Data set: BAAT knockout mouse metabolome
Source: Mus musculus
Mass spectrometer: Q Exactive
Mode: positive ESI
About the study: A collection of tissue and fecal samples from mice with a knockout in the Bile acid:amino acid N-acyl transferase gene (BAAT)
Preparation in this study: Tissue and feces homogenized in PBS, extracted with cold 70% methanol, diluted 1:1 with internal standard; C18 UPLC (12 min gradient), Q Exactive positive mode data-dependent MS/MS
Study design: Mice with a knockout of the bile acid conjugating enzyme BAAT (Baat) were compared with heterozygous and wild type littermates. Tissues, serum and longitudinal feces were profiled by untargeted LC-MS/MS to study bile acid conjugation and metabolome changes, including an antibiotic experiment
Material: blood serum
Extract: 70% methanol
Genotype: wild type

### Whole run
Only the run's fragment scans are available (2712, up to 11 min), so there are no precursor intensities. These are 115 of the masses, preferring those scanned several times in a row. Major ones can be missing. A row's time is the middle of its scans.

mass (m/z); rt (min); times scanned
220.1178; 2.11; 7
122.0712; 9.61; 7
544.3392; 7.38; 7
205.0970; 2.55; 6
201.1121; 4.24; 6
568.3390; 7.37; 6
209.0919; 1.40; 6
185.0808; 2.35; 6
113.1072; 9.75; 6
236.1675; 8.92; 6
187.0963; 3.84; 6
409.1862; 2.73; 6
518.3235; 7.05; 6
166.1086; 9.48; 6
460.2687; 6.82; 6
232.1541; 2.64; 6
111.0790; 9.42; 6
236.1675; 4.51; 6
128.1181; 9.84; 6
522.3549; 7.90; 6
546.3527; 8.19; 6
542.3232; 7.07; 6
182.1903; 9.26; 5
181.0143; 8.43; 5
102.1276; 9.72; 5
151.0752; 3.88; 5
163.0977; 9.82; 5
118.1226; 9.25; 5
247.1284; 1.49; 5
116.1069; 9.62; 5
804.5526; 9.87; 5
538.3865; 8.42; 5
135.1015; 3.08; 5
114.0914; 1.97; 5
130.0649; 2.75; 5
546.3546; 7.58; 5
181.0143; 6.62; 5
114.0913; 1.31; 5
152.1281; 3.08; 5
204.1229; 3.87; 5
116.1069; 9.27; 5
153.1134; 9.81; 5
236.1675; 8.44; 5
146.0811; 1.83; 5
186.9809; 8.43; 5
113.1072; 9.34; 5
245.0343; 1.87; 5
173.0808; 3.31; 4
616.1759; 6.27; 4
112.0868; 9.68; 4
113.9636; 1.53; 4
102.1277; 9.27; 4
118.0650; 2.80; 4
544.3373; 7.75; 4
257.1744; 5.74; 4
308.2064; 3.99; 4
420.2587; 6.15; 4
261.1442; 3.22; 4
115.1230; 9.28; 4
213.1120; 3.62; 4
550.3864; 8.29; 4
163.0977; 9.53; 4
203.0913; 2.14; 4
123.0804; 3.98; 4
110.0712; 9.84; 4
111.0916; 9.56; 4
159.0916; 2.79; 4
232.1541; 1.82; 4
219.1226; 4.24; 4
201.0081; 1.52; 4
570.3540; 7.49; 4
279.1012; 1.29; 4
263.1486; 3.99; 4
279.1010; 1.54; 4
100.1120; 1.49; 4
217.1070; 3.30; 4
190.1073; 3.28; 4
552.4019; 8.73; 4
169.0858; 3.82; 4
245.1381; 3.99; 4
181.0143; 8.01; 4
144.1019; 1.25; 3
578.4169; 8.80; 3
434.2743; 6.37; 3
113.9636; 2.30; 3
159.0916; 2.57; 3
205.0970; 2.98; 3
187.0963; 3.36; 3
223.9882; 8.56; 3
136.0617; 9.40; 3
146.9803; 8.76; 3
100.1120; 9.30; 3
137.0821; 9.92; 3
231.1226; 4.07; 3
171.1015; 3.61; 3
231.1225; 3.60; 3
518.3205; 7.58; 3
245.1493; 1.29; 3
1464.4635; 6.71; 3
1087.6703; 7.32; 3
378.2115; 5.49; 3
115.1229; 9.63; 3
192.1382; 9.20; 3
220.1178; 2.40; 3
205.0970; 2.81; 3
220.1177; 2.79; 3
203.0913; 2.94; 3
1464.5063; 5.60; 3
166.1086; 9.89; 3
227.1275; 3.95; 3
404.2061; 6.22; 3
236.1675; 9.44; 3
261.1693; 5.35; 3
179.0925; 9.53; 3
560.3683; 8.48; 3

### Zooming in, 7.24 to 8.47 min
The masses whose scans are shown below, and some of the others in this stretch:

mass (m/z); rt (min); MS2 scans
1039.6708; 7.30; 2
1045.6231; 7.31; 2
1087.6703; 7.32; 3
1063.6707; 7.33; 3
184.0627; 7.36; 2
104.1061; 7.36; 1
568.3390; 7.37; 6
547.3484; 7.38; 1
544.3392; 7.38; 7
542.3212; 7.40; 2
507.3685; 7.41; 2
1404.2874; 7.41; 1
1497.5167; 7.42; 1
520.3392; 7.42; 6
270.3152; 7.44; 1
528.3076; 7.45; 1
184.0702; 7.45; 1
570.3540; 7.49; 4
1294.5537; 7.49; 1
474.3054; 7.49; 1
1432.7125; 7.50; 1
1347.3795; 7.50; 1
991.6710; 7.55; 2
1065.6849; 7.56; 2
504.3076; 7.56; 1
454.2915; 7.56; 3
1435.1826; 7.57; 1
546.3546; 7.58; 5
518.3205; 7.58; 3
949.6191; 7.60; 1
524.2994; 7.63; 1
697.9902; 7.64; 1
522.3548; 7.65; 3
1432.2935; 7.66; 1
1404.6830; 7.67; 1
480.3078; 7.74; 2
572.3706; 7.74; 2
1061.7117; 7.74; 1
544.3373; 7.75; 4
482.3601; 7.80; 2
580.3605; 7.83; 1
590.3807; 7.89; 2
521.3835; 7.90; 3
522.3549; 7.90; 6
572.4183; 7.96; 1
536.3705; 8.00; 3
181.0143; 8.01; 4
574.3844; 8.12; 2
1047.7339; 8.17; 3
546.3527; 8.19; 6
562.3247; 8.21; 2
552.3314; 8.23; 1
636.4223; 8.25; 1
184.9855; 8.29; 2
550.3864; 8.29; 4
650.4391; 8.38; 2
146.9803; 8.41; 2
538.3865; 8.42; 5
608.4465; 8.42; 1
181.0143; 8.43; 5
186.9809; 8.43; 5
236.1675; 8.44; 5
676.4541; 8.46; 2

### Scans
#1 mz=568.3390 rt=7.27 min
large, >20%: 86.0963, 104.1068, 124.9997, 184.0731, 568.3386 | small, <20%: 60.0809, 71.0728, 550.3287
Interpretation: [M+H]+ of LPC 22:6, C30H50NO7P (rule-based lipid annotation).
Annotated peaks: m/z 60.0809 C3H10N+; m/z 86.0963 C5H12N+; m/z 104.1068 C5H14NO+; m/z 124.9997 C2H6O4P+; m/z 184.0731 C5H15NO4P+; m/z 550.3287 C30H49NO6P+; m/z 568.3386 C30H51NO7P+ precursor

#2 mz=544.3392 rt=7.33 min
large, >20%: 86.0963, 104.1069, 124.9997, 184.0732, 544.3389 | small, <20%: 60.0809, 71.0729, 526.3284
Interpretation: lysophosphatidylcholine; LPC 20:4; C28H50NO7P; [M+H]+. Double-bond position and branching are not determined.
Annotated peaks: m/z 60.0809 C3H10N+; m/z 86.0963 C5H12N+; m/z 104.1069 C5H14NO+; m/z 124.9997 C2H6O4P+; m/z 184.0732 C5H15NO4P+; m/z 526.3284 C28H49NO6P+; m/z 544.3389 C28H51NO7P+ precursor

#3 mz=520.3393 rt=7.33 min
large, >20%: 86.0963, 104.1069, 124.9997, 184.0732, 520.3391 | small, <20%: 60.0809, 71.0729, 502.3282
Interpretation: lysophosphatidylcholine; LPC 18:2; C26H50NO7P; [M+H]+.
Annotated peaks: m/z 60.0809 C3H10N+; m/z 86.0963 C5H12N+; m/z 104.1069 C5H14NO+; m/z 124.9997 C2H6O4P+; m/z 184.0732 C5H15NO4P+; m/z 502.3282 C26H49NO6P+; m/z 520.3391 C26H51NO7P+ precursor

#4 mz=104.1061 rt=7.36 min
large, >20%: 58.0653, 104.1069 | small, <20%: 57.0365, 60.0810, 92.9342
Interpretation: Ion formula C5H14NO+; adduct and structure open. (p = 0.92). Class: Organonitrogen compounds.
Annotated peaks: m/z 58.0653 C3H8N+; m/z 60.0810 C3H10N+; m/z 104.1069 C5H14NO+ precursor

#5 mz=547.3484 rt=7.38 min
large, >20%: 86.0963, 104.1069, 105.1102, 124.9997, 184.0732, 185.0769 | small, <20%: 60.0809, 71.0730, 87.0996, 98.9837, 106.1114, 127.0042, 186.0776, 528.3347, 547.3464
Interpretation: Level 3: related to LPC 20:3, with +N -CH (+0.9952 Da). Formula C27H51N2O7P, [M+H]+. The link is tentative.
Annotated peaks: m/z 60.0809 C3H10N+; m/z 86.0963 C5H12N+; m/z 98.9837 H4O4P+; m/z 104.1069 C5H14NO+; m/z 124.9997 C2H6O4P+; m/z 184.0732 C5H15NO4P+; m/z 547.3464 C27H52N2O7P+ precursor

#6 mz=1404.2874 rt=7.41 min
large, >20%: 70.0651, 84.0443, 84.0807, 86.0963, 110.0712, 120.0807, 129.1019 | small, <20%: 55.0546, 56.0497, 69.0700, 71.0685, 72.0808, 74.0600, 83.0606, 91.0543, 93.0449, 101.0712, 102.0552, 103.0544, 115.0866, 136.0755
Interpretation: By mass alone: 136.0755 C8H10NO+, 129.1019 C6H13N2O+, 120.0807 C8H10N+, 115.0866 C5H11N2O+, 110.0712 C5H8N3+, 103.0544 C8H7+, 93.0449 C5H5N2+, 91.0543 C7H7+, 86.0963 C5H12N+, 84.0807 C5H10N+, 84.0443 C4H6NO+, 83.0606 C4H7N2+, 72.0808 C4H10N+, 70.0651 C4H8N+, 56.0497 C3H6N+, 55.0546 C4H7+. Possible markers: 136.0755 (tyrosine immonium), 120.0807 (phenylalanine immonium), 110.0712 (histidine immonium).

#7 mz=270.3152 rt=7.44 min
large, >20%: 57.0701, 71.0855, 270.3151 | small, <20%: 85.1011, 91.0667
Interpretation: Ion formula C18H40N+; adduct and structure open. (p = 1.00). Class: Organonitrogen compounds.
Annotated peaks: m/z 57.0701 C4H9+; m/z 71.0855 C5H11+; m/z 85.1011 C6H13+; m/z 270.3151 C18H40N+ precursor

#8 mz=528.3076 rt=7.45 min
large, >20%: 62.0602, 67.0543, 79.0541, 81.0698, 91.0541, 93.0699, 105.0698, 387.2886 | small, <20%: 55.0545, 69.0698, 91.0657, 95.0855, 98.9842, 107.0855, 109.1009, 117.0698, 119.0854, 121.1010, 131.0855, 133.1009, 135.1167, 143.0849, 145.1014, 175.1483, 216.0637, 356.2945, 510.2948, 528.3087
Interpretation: Fragments are those of a lysophosphatidylethanolamine. Mass fits LPE 22:5, C27H46NO7P, as [M+H]+.
Annotated peaks: m/z 55.0545 C4H7+; m/z 62.0602 C2H8NO+; m/z 67.0543 C5H7+; m/z 69.0698 C5H9+; m/z 79.0541 C6H7+; m/z 81.0698 C6H9+; m/z 91.0541 C7H7+; m/z 93.0699 C7H9+; m/z 95.0855 C7H11+; m/z 98.9842 H4O4P+; m/z 105.0698 C8H9+; m/z 107.0855 C8H11+; m/z 109.1009 C8H13+; m/z 117.0698 C9H9+; m/z 119.0854 C9H11+; m/z 121.1010 C9H13+; m/z 131.0855 C10H11+; m/z 133.1009 C10H13+; m/z 135.1167 C10H15+; m/z 143.0849 C11H11+; m/z 145.1014 C11H13+; m/z 175.1483 C13H19+; m/z 216.0637 C5H15NO6P+; m/z 356.2945 C24H38NO+; m/z 387.2886 C25H39O3+; m/z 528.3087 C27H47NO7P+ precursor

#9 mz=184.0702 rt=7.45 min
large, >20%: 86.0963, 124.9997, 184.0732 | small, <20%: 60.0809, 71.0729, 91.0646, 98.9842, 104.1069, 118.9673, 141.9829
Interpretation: Ion formula C5H15NO4P+; adduct and structure open. (p = 0.92).
Annotated peaks: m/z 60.0809 C3H10N+; m/z 86.0963 C5H12N+; m/z 98.9842 H4O4P+; m/z 104.1069 C5H14NO+; m/z 124.9997 C2H6O4P+; m/z 184.0732 C5H15NO4P+ precursor

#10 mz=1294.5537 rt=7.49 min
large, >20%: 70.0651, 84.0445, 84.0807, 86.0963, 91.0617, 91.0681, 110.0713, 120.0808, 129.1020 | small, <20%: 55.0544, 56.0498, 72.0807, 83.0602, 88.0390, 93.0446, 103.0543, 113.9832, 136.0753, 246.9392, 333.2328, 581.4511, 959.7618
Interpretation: By mass alone: 136.0753 C8H10NO+, 129.1020 C6H13N2O+, 120.0808 C8H10N+, 110.0713 C5H8N3+, 103.0543 C8H7+, 93.0446 C5H5N2+, 88.0390 C3H6NO2+, 86.0963 C5H12N+, 84.0807 C5H10N+, 84.0445 C4H6NO+, 83.0602 C4H7N2+, 72.0807 C4H10N+, 70.0651 C4H8N+, 56.0498 C3H6N+, 55.0544 C4H7+. Possible markers: 136.0753 (tyrosine immonium), 120.0808 (phenylalanine immonium), 110.0713 (histidine immonium).

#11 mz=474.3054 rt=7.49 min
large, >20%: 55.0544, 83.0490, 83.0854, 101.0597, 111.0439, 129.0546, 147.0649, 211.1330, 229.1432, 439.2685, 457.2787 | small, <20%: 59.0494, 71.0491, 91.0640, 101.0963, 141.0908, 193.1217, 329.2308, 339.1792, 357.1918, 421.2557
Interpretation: C24H44NO8+; most likely C24H40O8 as [M+NH4]+. No structure assigned. (p = 0.98).
Ranked candidates for C24H40O8 [M+NH4]+: O=C1CCCCC(=O)OCCCCCCOC(=O)CCCCC(=O)OCCCCCCO1 (in silico) 0.20; none of these 0.80
Annotated peaks: m/z 55.0544 C4H7+; m/z 59.0494 C3H7O+; m/z 71.0491 C4H7O+; m/z 83.0490 C5H7O+; m/z 83.0854 C6H11+; m/z 101.0597 C5H9O2+; m/z 101.0963 C6H13O+; m/z 111.0439 C6H7O2+; m/z 129.0546 C6H9O3+; m/z 141.0908 C8H13O2+; m/z 147.0649 C6H11O4+; m/z 193.1217 C12H17O2+; m/z 211.1330 C12H19O3+; m/z 229.1432 C12H21O4+; m/z 329.2308 C18H33O5+; m/z 439.2685 C24H39O7+; m/z 457.2787 C24H41O8+

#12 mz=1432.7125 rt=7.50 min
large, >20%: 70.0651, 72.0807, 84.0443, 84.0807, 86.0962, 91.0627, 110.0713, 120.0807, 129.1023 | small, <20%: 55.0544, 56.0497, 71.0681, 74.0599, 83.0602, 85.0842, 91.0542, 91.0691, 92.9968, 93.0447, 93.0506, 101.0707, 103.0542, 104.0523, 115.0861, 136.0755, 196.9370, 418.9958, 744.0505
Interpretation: By mass alone: 136.0755 C8H10NO+, 129.1023 C6H13N2O+, 120.0807 C8H10N+, 110.0713 C5H8N3+, 103.0542 C8H7+, 101.0707 C4H9N2O+, 93.0447 C5H5N2+, 91.0542 C7H7+, 86.0962 C5H12N+, 84.0807 C5H10N+, 84.0443 C4H6NO+, 83.0602 C4H7N2+, 74.0599 C3H8NO+, 72.0807 C4H10N+, 70.0651 C4H8N+, 56.0497 C3H6N+, 55.0544 C4H7+. Possible markers: 136.0755 (tyrosine immonium), 120.0807 (phenylalanine immonium), 110.0713 (histidine immonium).

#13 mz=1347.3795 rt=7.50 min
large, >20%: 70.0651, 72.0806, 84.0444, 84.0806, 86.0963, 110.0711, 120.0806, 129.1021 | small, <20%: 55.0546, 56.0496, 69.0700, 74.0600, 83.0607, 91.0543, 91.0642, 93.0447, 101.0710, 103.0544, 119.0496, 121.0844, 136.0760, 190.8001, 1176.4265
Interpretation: By mass alone: 136.0760 C8H10NO+, 129.1021 C6H13N2O+, 120.0806 C8H10N+, 110.0711 C5H8N3+, 103.0544 C8H7+, 101.0710 C4H9N2O+, 93.0447 C5H5N2+, 91.0543 C7H7+, 86.0963 C5H12N+, 84.0806 C5H10N+, 84.0444 C4H6NO+, 83.0607 C4H7N2+, 72.0806 C4H10N+, 70.0651 C4H8N+, 69.0700 C5H9+, 56.0496 C3H6N+, 55.0546 C4H7+. Possible markers: 120.0806 (phenylalanine immonium), 110.0711 (histidine immonium), 86.0963 (leucine or isoleucine immonium).

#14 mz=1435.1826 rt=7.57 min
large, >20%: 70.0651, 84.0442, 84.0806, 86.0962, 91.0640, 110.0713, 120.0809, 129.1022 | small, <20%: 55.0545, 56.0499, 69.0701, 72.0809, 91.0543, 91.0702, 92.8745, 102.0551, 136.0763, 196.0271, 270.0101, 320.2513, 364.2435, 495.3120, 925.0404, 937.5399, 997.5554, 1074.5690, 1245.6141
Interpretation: By mass alone: 129.1022 C6H13N2O+, 120.0809 C8H10N+, 110.0713 C5H8N3+, 102.0551 C4H8NO2+, 91.0543 C7H7+, 86.0962 C5H12N+, 84.0806 C5H10N+, 84.0442 C4H6NO+, 72.0809 C4H10N+, 70.0651 C4H8N+, 69.0701 C5H9+, 56.0499 C3H6N+, 55.0545 C4H7+. Possible markers: 120.0809 (phenylalanine immonium), 110.0713 (histidine immonium), 86.0962 (leucine or isoleucine immonium).

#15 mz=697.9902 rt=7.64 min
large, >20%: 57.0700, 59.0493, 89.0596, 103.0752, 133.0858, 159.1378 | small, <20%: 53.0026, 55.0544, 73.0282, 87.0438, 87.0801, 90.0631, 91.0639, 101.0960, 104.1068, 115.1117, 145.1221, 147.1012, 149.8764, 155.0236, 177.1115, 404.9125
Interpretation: By mass alone: 159.1378 C9H19O2+, 147.1012 C7H15O3+, 145.1221 C8H17O2+, 133.0858 C6H13O3+, 115.1117 C7H15O+, 104.1068 C5H14NO+, 103.0752 C5H11O2+, 101.0960 C6H13O+, 89.0596 C4H9O2+, 87.0801 C5H11O+, 87.0438 C4H7O2+, 73.0282 C3H5O2+, 59.0493 C3H7O+, 57.0700 C4H9+, 55.0544 C4H7+. Possible markers: 133.0858 (polyethylene glycol unit), 89.0596 (polyethylene glycol unit).

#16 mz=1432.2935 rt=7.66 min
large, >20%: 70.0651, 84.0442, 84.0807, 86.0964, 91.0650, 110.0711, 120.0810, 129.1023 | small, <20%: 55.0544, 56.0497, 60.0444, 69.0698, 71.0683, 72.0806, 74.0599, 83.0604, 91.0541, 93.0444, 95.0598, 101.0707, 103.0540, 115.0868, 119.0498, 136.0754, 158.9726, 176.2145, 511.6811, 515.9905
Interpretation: By mass alone: 136.0754 C8H10NO+, 129.1023 C6H13N2O+, 120.0810 C8H10N+, 115.0868 C5H11N2O+, 110.0711 C5H8N3+, 103.0540 C8H7+, 93.0444 C5H5N2+, 86.0964 C5H12N+, 84.0807 C5H10N+, 84.0442 C4H6NO+, 83.0604 C4H7N2+, 72.0806 C4H10N+, 70.0651 C4H8N+, 69.0698 C5H9+, 56.0497 C3H6N+, 55.0544 C4H7+. Possible markers: 120.0810 (phenylalanine immonium), 110.0711 (histidine immonium), 86.0964 (leucine or isoleucine immonium).

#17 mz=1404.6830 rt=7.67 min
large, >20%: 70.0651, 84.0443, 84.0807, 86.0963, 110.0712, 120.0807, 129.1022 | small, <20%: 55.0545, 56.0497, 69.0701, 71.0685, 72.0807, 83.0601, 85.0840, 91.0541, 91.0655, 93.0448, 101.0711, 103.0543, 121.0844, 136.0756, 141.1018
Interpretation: By mass alone: 136.0756 C8H10NO+, 129.1022 C6H13N2O+, 120.0807 C8H10N+, 110.0712 C5H8N3+, 103.0543 C8H7+, 101.0711 C4H9N2O+, 93.0448 C5H5N2+, 91.0541 C7H7+, 86.0963 C5H12N+, 84.0807 C5H10N+, 84.0443 C4H6NO+, 83.0601 C4H7N2+, 72.0807 C4H10N+, 70.0651 C4H8N+, 69.0701 C5H9+, 56.0497 C3H6N+, 55.0545 C4H7+. Possible markers: 120.0807 (phenylalanine immonium), 110.0712 (histidine immonium), 86.0963 (leucine or isoleucine immonium).

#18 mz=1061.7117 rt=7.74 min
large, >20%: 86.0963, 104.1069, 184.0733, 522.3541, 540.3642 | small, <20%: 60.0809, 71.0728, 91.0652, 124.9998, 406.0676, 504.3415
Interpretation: Best ion formula, uncertain: C52H107N2O15P2+. Another ion of the same compound would help confirm this. (p = 0.85).
Annotated peaks: m/z 60.0809 C3H10N+; m/z 86.0963 C5H12N+; m/z 104.1069 C5H14NO+; m/z 124.9998 C2H6O4P+; m/z 184.0733 C5H15NO4P+; m/z 406.0676 C18H17NO8P+

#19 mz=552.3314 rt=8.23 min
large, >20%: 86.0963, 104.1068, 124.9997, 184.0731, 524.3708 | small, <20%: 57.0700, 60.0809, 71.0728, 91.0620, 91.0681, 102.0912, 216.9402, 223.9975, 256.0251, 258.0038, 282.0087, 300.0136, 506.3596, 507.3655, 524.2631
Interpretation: By mass alone: 104.1068 C5H14NO+, 102.0912 C5H12NO+, 86.0963 C5H12N+, 60.0809 C3H10N+. Possible markers: 104.1068 (choline).

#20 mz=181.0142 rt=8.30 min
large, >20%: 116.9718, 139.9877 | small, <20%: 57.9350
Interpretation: Reads as inorganic or metal-containing ion. (p = 0.80)

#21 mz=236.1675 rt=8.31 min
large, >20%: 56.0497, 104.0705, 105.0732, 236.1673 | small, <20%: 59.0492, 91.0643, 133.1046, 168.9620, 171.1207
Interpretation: Candidate ion formulas, none certain: C11H26NO2S+ 0.75. The first would be C11H25NO2S as [M+H]+. If C11H26NO2S+: assigned product ions: 171.1207 C10H19S+, 133.1046 C7H17S+, 104.0705 C4H10NO2+, 59.0492 C3H7O+, 56.0497 C3H6N+.

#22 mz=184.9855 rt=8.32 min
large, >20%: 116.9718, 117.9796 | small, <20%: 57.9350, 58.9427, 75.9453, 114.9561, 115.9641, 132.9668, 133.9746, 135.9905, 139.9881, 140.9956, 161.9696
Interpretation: Reads as inorganic or metal-containing ion. (p = 0.80)

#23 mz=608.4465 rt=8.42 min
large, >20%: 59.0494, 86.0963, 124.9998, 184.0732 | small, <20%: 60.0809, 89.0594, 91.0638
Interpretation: By mass alone: 89.0594 C4H9O2+, 86.0963 C5H12N+, 60.0809 C3H10N+, 59.0494 C3H7O+.

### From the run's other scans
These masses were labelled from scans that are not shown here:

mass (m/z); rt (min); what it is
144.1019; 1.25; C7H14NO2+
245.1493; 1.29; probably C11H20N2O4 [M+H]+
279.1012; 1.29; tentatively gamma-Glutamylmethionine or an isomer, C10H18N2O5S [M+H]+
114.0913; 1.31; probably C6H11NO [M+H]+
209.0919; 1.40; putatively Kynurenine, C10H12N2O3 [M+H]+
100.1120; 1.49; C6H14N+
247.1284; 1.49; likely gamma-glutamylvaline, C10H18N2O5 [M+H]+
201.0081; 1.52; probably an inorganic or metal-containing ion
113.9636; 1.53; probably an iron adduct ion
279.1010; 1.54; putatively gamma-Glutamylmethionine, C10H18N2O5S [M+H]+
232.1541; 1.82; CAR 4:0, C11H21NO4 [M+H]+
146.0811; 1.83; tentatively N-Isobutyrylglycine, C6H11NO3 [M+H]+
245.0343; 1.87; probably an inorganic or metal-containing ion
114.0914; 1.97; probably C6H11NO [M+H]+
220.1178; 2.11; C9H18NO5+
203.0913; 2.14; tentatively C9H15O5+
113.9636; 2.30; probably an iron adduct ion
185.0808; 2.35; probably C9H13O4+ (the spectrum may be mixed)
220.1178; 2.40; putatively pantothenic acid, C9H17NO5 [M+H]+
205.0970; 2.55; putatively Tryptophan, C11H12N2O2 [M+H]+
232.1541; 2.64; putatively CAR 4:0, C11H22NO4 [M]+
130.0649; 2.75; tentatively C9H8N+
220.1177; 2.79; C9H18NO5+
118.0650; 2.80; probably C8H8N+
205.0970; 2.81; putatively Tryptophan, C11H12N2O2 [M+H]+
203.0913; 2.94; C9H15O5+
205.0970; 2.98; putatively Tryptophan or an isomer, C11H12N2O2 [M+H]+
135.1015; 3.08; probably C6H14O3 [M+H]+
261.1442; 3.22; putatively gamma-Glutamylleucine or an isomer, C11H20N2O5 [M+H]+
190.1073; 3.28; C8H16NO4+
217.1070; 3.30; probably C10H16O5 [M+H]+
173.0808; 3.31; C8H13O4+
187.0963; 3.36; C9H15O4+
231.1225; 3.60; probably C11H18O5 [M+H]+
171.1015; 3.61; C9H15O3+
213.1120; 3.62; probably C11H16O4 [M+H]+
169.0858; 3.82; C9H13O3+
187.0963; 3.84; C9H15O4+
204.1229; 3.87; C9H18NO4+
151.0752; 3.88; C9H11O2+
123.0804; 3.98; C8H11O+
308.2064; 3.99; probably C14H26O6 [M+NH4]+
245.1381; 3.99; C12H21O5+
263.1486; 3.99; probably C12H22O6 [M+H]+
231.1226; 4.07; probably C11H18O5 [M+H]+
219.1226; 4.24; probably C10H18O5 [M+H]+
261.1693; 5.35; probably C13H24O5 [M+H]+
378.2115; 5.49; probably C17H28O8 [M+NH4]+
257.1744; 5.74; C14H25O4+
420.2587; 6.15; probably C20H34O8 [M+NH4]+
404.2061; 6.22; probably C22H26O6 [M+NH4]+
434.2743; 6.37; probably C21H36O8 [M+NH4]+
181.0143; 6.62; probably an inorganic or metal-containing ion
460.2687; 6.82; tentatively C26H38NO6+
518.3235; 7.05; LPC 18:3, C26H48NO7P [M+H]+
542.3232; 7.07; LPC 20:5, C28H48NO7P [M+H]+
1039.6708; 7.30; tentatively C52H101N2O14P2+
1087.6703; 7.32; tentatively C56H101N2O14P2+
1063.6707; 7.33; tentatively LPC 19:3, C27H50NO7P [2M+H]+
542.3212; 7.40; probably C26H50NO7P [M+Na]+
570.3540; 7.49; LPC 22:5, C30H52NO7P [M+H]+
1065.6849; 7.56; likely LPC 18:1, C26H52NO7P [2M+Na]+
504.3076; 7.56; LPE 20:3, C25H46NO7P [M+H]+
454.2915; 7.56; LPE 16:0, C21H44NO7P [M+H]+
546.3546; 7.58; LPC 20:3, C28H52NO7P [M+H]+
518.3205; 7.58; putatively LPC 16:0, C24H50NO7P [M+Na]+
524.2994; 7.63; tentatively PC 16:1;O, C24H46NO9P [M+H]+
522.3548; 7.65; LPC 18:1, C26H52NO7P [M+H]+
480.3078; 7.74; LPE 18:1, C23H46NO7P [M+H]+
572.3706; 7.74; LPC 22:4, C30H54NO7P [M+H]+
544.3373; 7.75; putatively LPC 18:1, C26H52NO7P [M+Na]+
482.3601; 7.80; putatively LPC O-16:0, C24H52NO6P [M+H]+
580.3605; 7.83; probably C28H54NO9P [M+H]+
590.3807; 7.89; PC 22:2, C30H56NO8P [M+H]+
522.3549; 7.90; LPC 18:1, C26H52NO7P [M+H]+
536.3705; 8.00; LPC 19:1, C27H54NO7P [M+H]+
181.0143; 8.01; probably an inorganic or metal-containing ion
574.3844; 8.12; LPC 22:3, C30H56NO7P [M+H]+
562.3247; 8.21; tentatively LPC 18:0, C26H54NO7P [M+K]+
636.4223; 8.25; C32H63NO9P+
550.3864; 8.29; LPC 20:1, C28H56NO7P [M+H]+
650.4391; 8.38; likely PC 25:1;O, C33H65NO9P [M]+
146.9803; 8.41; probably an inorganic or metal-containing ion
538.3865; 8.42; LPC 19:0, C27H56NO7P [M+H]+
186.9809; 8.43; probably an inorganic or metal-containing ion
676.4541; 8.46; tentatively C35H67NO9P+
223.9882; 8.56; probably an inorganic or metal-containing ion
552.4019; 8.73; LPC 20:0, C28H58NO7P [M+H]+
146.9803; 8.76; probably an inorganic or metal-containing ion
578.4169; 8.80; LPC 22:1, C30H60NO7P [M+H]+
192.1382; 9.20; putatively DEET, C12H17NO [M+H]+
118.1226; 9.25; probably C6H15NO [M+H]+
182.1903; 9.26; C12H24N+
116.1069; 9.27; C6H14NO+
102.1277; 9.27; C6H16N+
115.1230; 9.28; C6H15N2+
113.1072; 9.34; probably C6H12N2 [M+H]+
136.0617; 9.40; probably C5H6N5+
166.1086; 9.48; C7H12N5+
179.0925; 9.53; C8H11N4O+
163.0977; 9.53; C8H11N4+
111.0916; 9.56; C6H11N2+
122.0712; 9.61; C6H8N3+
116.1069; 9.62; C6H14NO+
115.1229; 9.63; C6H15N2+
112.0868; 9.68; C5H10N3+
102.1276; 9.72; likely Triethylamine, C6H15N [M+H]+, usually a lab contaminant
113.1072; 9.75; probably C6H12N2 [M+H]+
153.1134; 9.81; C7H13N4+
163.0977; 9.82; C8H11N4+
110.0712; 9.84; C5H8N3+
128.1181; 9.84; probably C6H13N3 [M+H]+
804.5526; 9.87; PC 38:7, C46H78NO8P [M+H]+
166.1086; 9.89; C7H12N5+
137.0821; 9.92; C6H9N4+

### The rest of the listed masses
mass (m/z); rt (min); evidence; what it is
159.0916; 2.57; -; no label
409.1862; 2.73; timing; probably [2M+H]+ of the molecule that gives 205.0970 (putatively Tryptophan)
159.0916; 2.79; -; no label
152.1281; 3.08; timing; probably [M+NH4]+ of the molecule that gives 135.1015 (C6H14O3)
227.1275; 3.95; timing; probably [M+H-2H2O]+ of the molecule that gives 263.1486 (C12H22O6)
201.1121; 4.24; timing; probably [M+H-H2O]+ of the molecule that gives 219.1226 (C10H18O5)
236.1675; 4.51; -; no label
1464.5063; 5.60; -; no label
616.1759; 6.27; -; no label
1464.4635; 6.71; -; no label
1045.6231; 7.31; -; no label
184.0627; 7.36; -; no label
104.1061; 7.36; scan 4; C5H14NO+
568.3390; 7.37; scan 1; LPC 22:6, C30H50NO7P [M+H]+
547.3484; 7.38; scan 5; probably C27H51N2O7P [M+H]+
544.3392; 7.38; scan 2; LPC 20:4, C28H50NO7P [M+H]+
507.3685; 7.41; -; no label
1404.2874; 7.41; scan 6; no label
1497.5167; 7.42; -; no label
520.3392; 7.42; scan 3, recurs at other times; LPC 18:2, C26H50NO7P [M+H]+ (perhaps background, or a peak's tail)
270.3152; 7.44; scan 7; C18H40N+
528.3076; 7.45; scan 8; LPE 22:5, C27H46NO7P [M+H]+
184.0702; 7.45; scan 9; C5H15NO4P+
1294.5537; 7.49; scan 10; no label
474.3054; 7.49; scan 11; probably C24H40O8 [M+NH4]+
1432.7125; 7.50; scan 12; no label
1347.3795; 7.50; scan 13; no label
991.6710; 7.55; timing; probably [2M+H]+ of the molecule that gives 518.3205 (putatively LPC 16:0)
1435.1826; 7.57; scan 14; no label
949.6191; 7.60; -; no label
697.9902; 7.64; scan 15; no label
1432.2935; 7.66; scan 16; no label
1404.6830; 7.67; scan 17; no label
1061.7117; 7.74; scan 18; tentatively C52H107N2O15P2+
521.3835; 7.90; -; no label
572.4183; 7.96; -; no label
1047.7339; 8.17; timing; probably [2M+H]+ of the molecule that gives 562.3247 (tentatively LPC 18:0)
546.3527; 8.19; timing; probably [M+Na]+ of the molecule that gives 562.3247 (tentatively LPC 18:0)
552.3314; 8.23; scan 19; no label
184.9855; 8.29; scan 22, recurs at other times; probably an inorganic or metal-containing ion (perhaps background, or a peak's tail)
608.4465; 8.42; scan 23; no label
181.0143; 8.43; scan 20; probably an inorganic or metal-containing ion
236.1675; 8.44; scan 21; no label
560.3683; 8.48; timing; probably [M+Na]+ of the molecule that gives 538.3865 (LPC 19:0)
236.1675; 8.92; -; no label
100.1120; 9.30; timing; probably [M+H-H2O]+ of the molecule that gives 118.1226 (C6H15NO)
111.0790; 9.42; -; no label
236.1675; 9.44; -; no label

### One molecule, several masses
- At 2.81 min, 2 masses probably come from one molecule, putatively Tryptophan (C11H12N2O2): 205.0970 [M+H]+ and 409.1862 [2M+H]+.
- At 3.08 min, 2 masses probably come from one molecule, C6H14O3: 135.1015 [M+H]+ and 152.1281 [M+NH4]+.
- At 3.99 min, 2 masses probably come from one molecule, C12H22O6: 263.1486 [M+H]+ and 227.1275 [M+H-2H2O]+.
- At 4.24 min, 2 masses probably come from one molecule, C10H18O5: 219.1226 [M+H]+ and 201.1121 [M+H-H2O]+.
- At 7.58 min, 2 masses probably come from one molecule, putatively LPC 16:0 (C24H50NO7P): 518.3205 [M+Na]+ and 991.6710 [2M+H]+.
- At 8.21 min, 3 masses probably come from one molecule, tentatively LPC 18:0 (C26H54NO7P): 562.3247 [M+K]+, 546.3527 [M+Na]+ and 1047.7339 [2M+H]+.
- At 8.42 min, 2 masses probably come from one molecule, LPC 19:0 (C27H56NO7P): 538.3865 [M+H]+ and 560.3683 [M+Na]+.
- At 9.25 min, 2 masses probably come from one molecule, C6H15NO: 118.1226 [M+H]+ and 100.1120 [M+H-H2O]+.